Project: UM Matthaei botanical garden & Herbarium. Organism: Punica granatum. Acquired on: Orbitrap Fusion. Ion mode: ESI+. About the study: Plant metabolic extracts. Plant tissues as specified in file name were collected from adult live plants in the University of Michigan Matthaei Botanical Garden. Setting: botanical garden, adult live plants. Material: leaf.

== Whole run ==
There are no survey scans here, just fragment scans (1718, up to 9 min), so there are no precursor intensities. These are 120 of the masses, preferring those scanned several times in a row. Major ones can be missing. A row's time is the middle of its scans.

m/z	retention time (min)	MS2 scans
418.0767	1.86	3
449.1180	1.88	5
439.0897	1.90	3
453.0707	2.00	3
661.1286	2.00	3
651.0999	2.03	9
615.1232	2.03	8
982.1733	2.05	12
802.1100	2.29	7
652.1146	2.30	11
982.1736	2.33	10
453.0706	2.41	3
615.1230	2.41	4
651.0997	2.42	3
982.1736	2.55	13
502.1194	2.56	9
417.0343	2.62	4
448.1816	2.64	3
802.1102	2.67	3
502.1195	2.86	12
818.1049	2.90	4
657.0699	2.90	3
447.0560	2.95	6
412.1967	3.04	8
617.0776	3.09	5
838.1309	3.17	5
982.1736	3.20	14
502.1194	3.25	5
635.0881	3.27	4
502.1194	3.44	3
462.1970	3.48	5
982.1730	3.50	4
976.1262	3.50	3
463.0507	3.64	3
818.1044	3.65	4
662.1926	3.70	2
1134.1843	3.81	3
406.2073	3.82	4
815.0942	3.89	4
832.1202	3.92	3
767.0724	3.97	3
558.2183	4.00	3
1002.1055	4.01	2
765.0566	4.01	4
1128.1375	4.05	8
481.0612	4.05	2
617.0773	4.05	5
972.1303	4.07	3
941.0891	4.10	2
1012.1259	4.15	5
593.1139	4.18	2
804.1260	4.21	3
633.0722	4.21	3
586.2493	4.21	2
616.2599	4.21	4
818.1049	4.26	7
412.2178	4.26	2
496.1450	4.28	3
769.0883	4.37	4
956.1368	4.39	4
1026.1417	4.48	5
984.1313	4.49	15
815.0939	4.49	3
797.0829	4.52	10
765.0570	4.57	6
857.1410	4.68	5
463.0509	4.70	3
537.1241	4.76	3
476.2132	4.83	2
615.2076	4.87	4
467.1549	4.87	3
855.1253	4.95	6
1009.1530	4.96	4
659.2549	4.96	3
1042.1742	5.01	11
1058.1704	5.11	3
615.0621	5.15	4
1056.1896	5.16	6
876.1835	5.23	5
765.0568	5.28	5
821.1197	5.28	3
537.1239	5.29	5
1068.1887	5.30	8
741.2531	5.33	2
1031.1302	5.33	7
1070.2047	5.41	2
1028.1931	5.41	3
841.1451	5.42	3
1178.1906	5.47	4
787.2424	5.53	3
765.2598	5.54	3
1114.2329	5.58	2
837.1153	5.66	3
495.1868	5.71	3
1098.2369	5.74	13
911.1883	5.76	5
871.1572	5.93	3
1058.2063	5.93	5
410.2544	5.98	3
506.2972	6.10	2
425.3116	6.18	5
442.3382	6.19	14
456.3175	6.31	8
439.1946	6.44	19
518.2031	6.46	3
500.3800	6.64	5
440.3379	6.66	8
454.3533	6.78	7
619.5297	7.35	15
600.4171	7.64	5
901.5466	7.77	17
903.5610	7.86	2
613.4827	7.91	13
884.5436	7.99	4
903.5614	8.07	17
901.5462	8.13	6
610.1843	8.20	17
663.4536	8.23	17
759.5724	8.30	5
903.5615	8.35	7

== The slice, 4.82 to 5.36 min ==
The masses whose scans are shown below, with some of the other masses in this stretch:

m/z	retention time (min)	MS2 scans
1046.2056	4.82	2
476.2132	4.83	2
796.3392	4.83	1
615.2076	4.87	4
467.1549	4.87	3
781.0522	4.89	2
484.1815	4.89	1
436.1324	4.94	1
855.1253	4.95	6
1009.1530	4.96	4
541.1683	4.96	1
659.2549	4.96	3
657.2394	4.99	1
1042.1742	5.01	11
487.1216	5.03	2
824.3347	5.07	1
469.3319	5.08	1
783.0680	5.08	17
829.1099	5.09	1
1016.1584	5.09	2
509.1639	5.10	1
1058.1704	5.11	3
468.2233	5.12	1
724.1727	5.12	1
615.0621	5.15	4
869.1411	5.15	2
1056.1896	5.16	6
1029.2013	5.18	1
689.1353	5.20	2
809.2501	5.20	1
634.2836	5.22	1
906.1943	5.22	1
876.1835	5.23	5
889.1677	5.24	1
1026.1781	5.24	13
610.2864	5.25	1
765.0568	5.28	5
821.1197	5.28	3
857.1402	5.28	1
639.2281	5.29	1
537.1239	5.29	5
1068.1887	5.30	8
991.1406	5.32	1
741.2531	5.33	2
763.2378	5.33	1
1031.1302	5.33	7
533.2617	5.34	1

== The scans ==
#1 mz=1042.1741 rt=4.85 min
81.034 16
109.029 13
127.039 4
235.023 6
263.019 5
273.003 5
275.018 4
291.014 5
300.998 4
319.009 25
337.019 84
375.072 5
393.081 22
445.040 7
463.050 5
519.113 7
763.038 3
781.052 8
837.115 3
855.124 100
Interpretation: Low-mass fragments fit 109.029 C6H5O2+, 81.034 C5H5O+.

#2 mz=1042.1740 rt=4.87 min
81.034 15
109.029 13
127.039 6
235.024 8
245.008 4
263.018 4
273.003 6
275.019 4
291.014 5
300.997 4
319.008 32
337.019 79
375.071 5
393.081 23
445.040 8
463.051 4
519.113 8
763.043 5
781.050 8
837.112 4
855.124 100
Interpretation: Low-mass fragments fit 109.029 C6H5O2+, 81.034 C5H5O+.

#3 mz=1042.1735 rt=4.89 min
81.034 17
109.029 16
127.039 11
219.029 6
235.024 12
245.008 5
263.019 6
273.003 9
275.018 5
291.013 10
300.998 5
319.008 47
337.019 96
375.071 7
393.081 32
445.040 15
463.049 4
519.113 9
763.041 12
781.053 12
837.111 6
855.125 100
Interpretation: Low-mass fragments fit 109.029 C6H5O2+, 81.034 C5H5O+.

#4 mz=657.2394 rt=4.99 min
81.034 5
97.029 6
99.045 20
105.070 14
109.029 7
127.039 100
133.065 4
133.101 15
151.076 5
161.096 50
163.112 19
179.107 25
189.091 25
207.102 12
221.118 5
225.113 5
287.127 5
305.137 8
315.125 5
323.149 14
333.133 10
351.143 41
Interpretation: Ion formula probably C30H41O16+. Confidence 0.81.
Assigned peaks: 81.034 C5H5O+; 97.029 C5H5O2+; 99.045 C5H7O2+; 105.070 C8H9+; 109.029 C6H5O2+; 133.065 C9H9O+; 133.101 C10H13+; 151.076 C9H11O2+; 161.096 C11H13O+; 163.112 C11H15O+; 179.107 C11H15O2+; 189.091 C12H13O2+; 207.102 C12H15O3+; 221.118 C13H17O3+; 225.113 C12H17O4+; 287.127 C17H19O4+; 305.137 C17H21O5+; 315.125 C18H19O5+; 323.149 C17H23O6+; 333.133 C18H21O6+; 351.143 C18H23O7+

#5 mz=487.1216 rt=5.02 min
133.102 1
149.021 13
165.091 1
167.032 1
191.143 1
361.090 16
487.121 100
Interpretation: Tentatively COc1cc(C=CC(=O)OCC2OC(Oc3c(C)occc3=O)C(O)C(O)C2O)ccc1O or a related isomer (C22H24O11, [M+Na]+). Confidence 0.52.
Assigned peaks: 149.021 C6H6NaO3+; 165.091 C10H13O2+; 191.143 C13H19O+; 361.090 C16H18NaO8+; 487.121 precursor
Candidates for C22H24O11 [M+Na]+, with the chance of each: COc1cc(C=CC(=O)OCC2OC(Oc3c(C)occc3=O)C(O)C(O)C2O)ccc1O 35%; none of these 65%

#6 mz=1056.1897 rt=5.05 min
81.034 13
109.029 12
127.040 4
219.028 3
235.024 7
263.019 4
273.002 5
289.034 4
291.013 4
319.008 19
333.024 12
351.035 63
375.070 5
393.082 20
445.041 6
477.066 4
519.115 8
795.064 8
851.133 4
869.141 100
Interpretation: Ion formula probably C46H42NO28+. Confidence 0.59.
Assigned peaks: 81.034 C5H5O+; 109.029 C6H5O2+; 235.024 C11H7O6+; 333.024 C15H9O9+; 351.035 C15H11O10+; 375.070 C18H15O9+; 393.082 C18H17O10+; 445.041 C20H13O12+; 477.066 C21H17O13+; 869.141 C39H33O23+

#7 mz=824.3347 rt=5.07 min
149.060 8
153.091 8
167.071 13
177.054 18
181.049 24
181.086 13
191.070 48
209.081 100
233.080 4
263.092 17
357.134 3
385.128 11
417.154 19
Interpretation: Ion C39H54NO18+, likely [M+NH4]+ of C39H50O18; structure open. Confidence 0.98. Likely class: Lignan glycosides.
Assigned peaks: 149.060 C9H9O2+; 153.091 C9H13O2+; 167.071 C9H11O3+; 177.054 C10H9O3+; 181.049 C9H9O4+; 181.086 C10H13O3+; 191.070 C11H11O3+; 209.081 C11H13O4+; 263.092 C14H15O5+; 385.128 C21H21O7+; 417.154 C22H25O8+
Candidates for C39H50O18 [M+NH4]+, with the chance of each: COc1cc(C2OCC3C(c4cc(OC)c(OC(CO)C(O)c5cc(OC)c(OC6OC(CO)C(O)C(O)C6O)c(OC)c5)c(OC)c4)OCC23)cc(OC)c1O 9%; COc1cc(C(O)C(CO)Oc2c(OC)cc(C3OCC4C(c5cc(OC)c(OC6OC(CO)C(O)C(O)C6O)c(OC)c5)OCC34)cc2OC)cc(OC)c1O 7%; none of these 84%

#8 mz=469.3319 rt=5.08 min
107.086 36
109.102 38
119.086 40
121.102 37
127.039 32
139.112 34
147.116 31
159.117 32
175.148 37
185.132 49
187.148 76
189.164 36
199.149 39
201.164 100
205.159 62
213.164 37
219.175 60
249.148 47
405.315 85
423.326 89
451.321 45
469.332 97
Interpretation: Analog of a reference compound (C=C(C)C1CCC2(C(=O)O)CCC3(C)C(CCC4C5(C)CCC(=O)C(C)(C)C5C(O)CC43C)C12); mass difference -2.0157, -H2. That gives C30H44O4 ([M+H]+). Treat the relationship as a lead only.
Assigned peaks: 107.086 C8H11+; 109.102 C8H13+; 119.086 C9H11+; 121.102 C9H13+; 147.116 C11H15+; 159.117 C12H15+; 175.148 C13H19+; 185.132 C14H17+; 187.148 C14H19+; 189.164 C14H21+; 199.149 C15H19+; 201.164 C15H21+; 205.159 C14H21O+; 213.164 C16H21+; 219.175 C15H23O+; 405.315 C29H41O+ loss of CH2O2 + H2O; 451.321 C30H43O3+ loss of H2O; 469.332 precursor

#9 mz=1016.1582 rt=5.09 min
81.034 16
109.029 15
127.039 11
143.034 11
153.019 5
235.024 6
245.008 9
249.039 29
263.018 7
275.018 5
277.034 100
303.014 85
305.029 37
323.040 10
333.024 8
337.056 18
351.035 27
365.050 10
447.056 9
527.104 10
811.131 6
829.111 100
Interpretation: Ion C43H38NO28+, likely [M+NH4]+ of C43H34O28; structure open. Confidence 0.94. Likely class: Tannins.
Assigned peaks: 81.034 C5H5O+; 109.029 C6H5O2+; 143.034 C6H7O4+; 153.019 C7H5O4+; 235.024 C11H7O6+; 249.039 C12H9O6+; 263.018 C12H7O7+; 275.018 C13H7O7+; 277.034 C13H9O7+; 305.029 C14H9O8+; 323.040 C14H11O9+; 333.024 C15H9O9+; 337.056 C15H13O9+; 351.035 C15H11O10+; 365.050 C16H13O10+; 447.056 C20H15O12+; 829.111 C36H29O23+
Candidates for C43H34O28 [M+NH4]+, with the chance of each: COC(=O)CC12Oc3c(O)c(O)cc(C(=O)OC4C5COC(=O)c6cc(O)c(O)c(O)c6-c6c(cc(O)c(O)c6O)C(=O)OC4C(O)C(OC(=O)c4cc(O)c(O)c(O)c4)O5)c3C1C(C(=O)OC)OC2=O 20%; none of these 80%

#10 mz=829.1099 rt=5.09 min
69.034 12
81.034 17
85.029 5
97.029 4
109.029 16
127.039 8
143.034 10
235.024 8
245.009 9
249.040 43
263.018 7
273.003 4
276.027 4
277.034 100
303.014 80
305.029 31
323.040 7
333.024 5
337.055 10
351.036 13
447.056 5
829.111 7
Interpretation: Tentatively CC(=O)OC1OC2COC(=O)c3cc(O)c(O)c(O)c3-c3c(cc(O)c(O)c3O)C(=O)OC2C(OC(=O)c2cc(O)c(O)c(O)c2)C1OC(=O)c1cc(O)c(O)c(O)c1 or a related isomer (C36H28O23, [M+H]+). Confidence 0.51. Likely class: Tannins.
Assigned peaks: 69.034 C4H5O+; 81.034 C5H5O+; 85.029 C4H5O2+; 109.029 C6H5O2+; 143.034 C6H7O4+; 235.024 C11H7O6+; 249.040 C12H9O6+; 263.018 C12H7O7+; 277.034 C13H9O7+; 305.029 C14H9O8+; 323.040 C14H11O9+; 333.024 C15H9O9+; 337.055 C15H13O9+; 351.036 C15H11O10+; 447.056 C20H15O12+; 829.111 precursor

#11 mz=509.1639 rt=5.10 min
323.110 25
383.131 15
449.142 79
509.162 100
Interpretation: Ion formula probably C22H30NaO12+. Confidence 0.73.
Assigned peaks: 323.110 C14H20NaO7+; 383.131 C16H24NaO9+; 449.142 C20H26NaO10+ loss of C2H4O2; 509.162 precursor

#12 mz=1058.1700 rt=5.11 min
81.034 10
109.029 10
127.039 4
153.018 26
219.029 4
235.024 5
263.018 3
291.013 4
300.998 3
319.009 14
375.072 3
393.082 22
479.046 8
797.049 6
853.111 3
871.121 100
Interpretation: Low-mass fragments fit 109.029 C6H5O2+, 81.034 C5H5O+.

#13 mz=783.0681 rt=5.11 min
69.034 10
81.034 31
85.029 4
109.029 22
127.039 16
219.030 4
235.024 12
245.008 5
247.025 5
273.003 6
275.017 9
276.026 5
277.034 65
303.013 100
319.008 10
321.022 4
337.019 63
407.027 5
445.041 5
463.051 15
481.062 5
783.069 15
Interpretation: Ion C34H23O22+, likely [M+H]+ of C34H22O22; structure open. Confidence 0.72. Likely class: Tannins.
Assigned peaks: 69.034 C4H5O+; 81.034 C5H5O+; 85.029 C4H5O2+; 109.029 C6H5O2+; 219.030 C11H7O5+; 235.024 C11H7O6+; 247.025 C12H7O6+; 277.034 C13H9O7+; 337.019 C14H9O10+; 407.027 C17H11O12+; 445.041 C20H13O12+; 463.051 C20H15O13+; 783.069 precursor

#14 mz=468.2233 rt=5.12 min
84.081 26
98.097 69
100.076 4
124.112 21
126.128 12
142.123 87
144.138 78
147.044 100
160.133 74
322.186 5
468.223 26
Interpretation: Ion formula probably C23H34NO9+. Confidence 0.75.
Assigned peaks: 84.081 C5H10N+; 98.097 C6H12N+; 124.112 C8H14N+; 126.128 C8H16N+; 142.123 C8H16NO+; 144.138 C8H18NO+; 147.044 C9H7O2+; 160.133 C8H18NO2+; 322.186 C14H28NO7+; 468.223 precursor

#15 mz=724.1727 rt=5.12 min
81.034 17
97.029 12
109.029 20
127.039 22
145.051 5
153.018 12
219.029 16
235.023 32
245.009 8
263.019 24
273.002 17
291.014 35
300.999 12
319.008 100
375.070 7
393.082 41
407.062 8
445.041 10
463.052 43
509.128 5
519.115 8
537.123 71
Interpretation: Ion C31H34NO19+, likely [M+NH4]+ of C31H30O19; structure open. Confidence 0.94. Likely class: Tannins.
Assigned peaks: 81.034 C5H5O+; 97.029 C5H5O2+; 109.029 C6H5O2+; 145.051 C6H9O4+; 153.018 C7H5O4+; 219.029 C11H7O5+; 235.023 C11H7O6+; 263.019 C12H7O7+; 291.014 C13H7O8+; 375.070 C18H15O9+; 393.082 C18H17O10+; 407.062 C18H15O11+; 445.041 C20H13O12+; 463.052 C20H15O13+; 509.128 C23H25O13+; 519.115 C24H23O13+; 537.123 C24H25O14+

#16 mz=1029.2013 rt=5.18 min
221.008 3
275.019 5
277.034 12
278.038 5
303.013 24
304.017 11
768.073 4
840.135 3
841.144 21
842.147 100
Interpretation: Ion formula probably C45H42NO27+. The selected precursor is its M+1 isotope peak.

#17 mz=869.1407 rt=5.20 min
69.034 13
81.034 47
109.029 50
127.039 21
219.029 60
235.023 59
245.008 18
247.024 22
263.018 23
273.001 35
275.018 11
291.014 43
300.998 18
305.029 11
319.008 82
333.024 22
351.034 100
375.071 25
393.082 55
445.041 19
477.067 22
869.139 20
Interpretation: Ion formula probably C39H33O23+. Confidence 0.89. Likely class: Tannins.
Assigned peaks: 69.034 C4H5O+; 81.034 C5H5O+; 109.029 C6H5O2+; 219.029 C11H7O5+; 247.024 C12H7O6+; 263.018 C12H7O7+; 275.018 C13H7O7+; 291.014 C13H7O8+; 305.029 C14H9O8+; 333.024 C15H9O9+; 351.034 C15H11O10+; 375.071 C18H15O9+; 393.082 C18H17O10+; 445.041 C20H13O12+; 477.067 C21H17O13+; 869.139 precursor

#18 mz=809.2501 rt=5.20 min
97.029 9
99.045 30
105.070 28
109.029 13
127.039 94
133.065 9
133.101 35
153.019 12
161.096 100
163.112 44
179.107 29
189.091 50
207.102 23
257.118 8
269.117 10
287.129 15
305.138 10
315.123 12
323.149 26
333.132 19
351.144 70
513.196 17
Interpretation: Low-mass fragments fit 133.101 C10H13+, 109.029 C6H5O2+, 105.070 C8H9+, 99.045 C5H7O2+, 97.029 C5H5O2+.

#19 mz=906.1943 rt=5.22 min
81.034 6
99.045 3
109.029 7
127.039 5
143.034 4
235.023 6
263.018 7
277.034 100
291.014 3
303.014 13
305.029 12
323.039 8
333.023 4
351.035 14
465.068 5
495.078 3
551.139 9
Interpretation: Ion formula probably C39H40NO24+. Confidence 0.78.
Assigned peaks: 81.034 C5H5O+; 109.029 C6H5O2+; 235.023 C11H7O6+; 263.018 C12H7O7+; 277.034 C13H9O7+; 305.029 C14H9O8+; 323.039 C14H11O9+; 351.035 C15H11O10+; 551.139 C25H27O14+

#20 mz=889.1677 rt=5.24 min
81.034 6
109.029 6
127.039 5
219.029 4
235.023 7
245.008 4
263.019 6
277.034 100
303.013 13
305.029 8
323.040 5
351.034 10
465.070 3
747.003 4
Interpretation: Ion formula probably C39H37O24+. Another ion of the same compound would help confirm this. Confidence 0.76.
Assigned peaks: 81.034 C5H5O+; 109.029 C6H5O2+; 219.029 C11H7O5+; 235.023 C11H7O6+; 263.019 C12H7O7+; 277.034 C13H9O7+; 305.029 C14H9O8+; 323.040 C14H11O9+; 351.034 C15H11O10+

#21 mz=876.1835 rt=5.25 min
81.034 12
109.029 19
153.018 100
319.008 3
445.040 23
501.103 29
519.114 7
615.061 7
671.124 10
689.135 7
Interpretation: Low-mass fragments fit 109.029 C6H5O2+, 81.034 C5H5O+.

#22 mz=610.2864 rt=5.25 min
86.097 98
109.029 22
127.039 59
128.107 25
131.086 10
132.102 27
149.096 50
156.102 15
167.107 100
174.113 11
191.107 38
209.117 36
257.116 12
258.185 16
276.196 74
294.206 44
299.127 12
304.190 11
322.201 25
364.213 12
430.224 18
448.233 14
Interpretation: Ion formula probably C30H44NO12+. Confidence 0.60.
Assigned peaks: 86.097 C5H12N+; 109.029 C6H5O2+; 128.107 C7H14NO+; 131.086 C10H11+; 132.102 C6H14NO2+; 149.096 C10H13O+; 156.102 C8H14NO2+; 167.107 C10H15O2+; 174.113 C8H16NO3+; 191.107 C12H15O2+; 209.117 C12H17O3+; 257.116 C16H17O3+; 258.185 C17H24NO+; 276.196 C17H26NO2+; 294.206 C17H28NO3+; 299.127 C18H19O4+; 304.190 C18H26NO3+; 322.201 C18H28NO4+; 364.213 C20H30NO5+; 430.224 C24H32NO6+; 448.233 C24H34NO7+

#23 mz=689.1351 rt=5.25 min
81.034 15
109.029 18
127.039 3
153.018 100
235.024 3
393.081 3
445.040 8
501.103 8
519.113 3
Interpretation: Ion C31H29O18+, likely [M+H]+ of C31H28O18; structure open. Confidence 0.91.
Assigned peaks: 81.034 C5H5O+; 109.029 C6H5O2+; 153.018 C7H5O4+; 445.040 C20H13O12+; 501.103 C24H21O12+

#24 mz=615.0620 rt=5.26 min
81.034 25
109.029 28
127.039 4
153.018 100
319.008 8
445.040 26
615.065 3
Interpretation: The ion is C27H19O17+. Confidence 0.98. Likely class: Tannins.
Assigned peaks: 81.034 C5H5O+; 109.029 C6H5O2+; 153.018 C7H5O4+; 445.040 C20H13O12+; 615.065 precursor

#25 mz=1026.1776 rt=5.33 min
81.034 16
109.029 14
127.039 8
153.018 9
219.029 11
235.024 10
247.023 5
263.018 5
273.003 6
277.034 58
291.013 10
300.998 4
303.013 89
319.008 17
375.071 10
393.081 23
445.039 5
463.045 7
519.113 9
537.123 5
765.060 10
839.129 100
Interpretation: Ion formula probably C45H40NO27+. Confidence 0.81. Likely class: Tannins.
Assigned peaks: 81.034 C5H5O+; 109.029 C6H5O2+; 153.018 C7H5O4+; 219.029 C11H7O5+; 235.024 C11H7O6+; 247.023 C12H7O6+; 263.018 C12H7O7+; 277.034 C13H9O7+; 291.013 C13H7O8+; 375.071 C18H15O9+; 393.081 C18H17O10+; 445.039 C20H13O12+; 519.113 C24H23O13+; 839.129 C38H31O22+

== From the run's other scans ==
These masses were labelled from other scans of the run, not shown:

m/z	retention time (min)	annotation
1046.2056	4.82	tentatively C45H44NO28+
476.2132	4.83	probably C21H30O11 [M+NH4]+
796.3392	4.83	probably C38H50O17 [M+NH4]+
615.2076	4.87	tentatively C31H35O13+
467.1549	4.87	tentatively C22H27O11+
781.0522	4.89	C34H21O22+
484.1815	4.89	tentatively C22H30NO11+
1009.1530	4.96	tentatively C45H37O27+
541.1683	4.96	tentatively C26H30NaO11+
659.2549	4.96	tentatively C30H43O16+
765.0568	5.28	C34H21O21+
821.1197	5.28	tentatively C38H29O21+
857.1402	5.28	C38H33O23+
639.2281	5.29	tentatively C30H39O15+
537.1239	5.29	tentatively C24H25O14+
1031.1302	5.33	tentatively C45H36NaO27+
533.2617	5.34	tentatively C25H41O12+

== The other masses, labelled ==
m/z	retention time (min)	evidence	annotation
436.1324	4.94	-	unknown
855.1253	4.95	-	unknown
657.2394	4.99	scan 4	tentatively C30H41O16+
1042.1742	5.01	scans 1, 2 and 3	unknown
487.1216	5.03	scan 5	tentatively COc1cc(C=CC(=O)OCC2OC(Oc3c(C)occc3=O)C(O)C(O)C2O)ccc1O or an isomer, C22H24O11 [M+Na]+
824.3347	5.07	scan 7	probably C39H50O18 [M+NH4]+
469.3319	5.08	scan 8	probably C30H44O4 [M+H]+
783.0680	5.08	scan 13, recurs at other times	probably C34H22O22 [M+H]+ (perhaps background, or a peak's tail)
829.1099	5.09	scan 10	tentatively CC(=O)OC1OC2COC(=O)c3cc(O)c(O)c(O)c3-c3c(cc(O)c(O)c3O)C(=O)OC2C(OC(=O)c2cc(O)c(O)c(O)c2)C1OC(=O)c1cc(O)c(O)c(O)c1 or an isomer, C36H28O23 [M+H]+
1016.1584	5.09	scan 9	probably C43H34O28 [M+NH4]+
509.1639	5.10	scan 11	tentatively C22H30NaO12+
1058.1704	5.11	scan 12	unknown
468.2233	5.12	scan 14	tentatively C23H34NO9+
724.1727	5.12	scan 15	probably C31H30O19 [M+NH4]+
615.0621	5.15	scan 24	C27H19O17+
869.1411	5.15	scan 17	tentatively C39H33O23+
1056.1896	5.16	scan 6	tentatively C46H42NO28+
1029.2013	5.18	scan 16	perhaps an isotope peak of C45H42NO27+
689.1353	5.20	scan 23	probably C31H28O18 [M+H]+
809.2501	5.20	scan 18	unknown
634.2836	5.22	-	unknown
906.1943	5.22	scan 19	tentatively C39H40NO24+
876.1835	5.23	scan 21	unknown
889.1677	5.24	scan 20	tentatively C39H37O24+
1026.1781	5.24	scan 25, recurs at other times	tentatively C45H40NO27+ (perhaps background, or a peak's tail)
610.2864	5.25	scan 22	tentatively C30H44NO12+
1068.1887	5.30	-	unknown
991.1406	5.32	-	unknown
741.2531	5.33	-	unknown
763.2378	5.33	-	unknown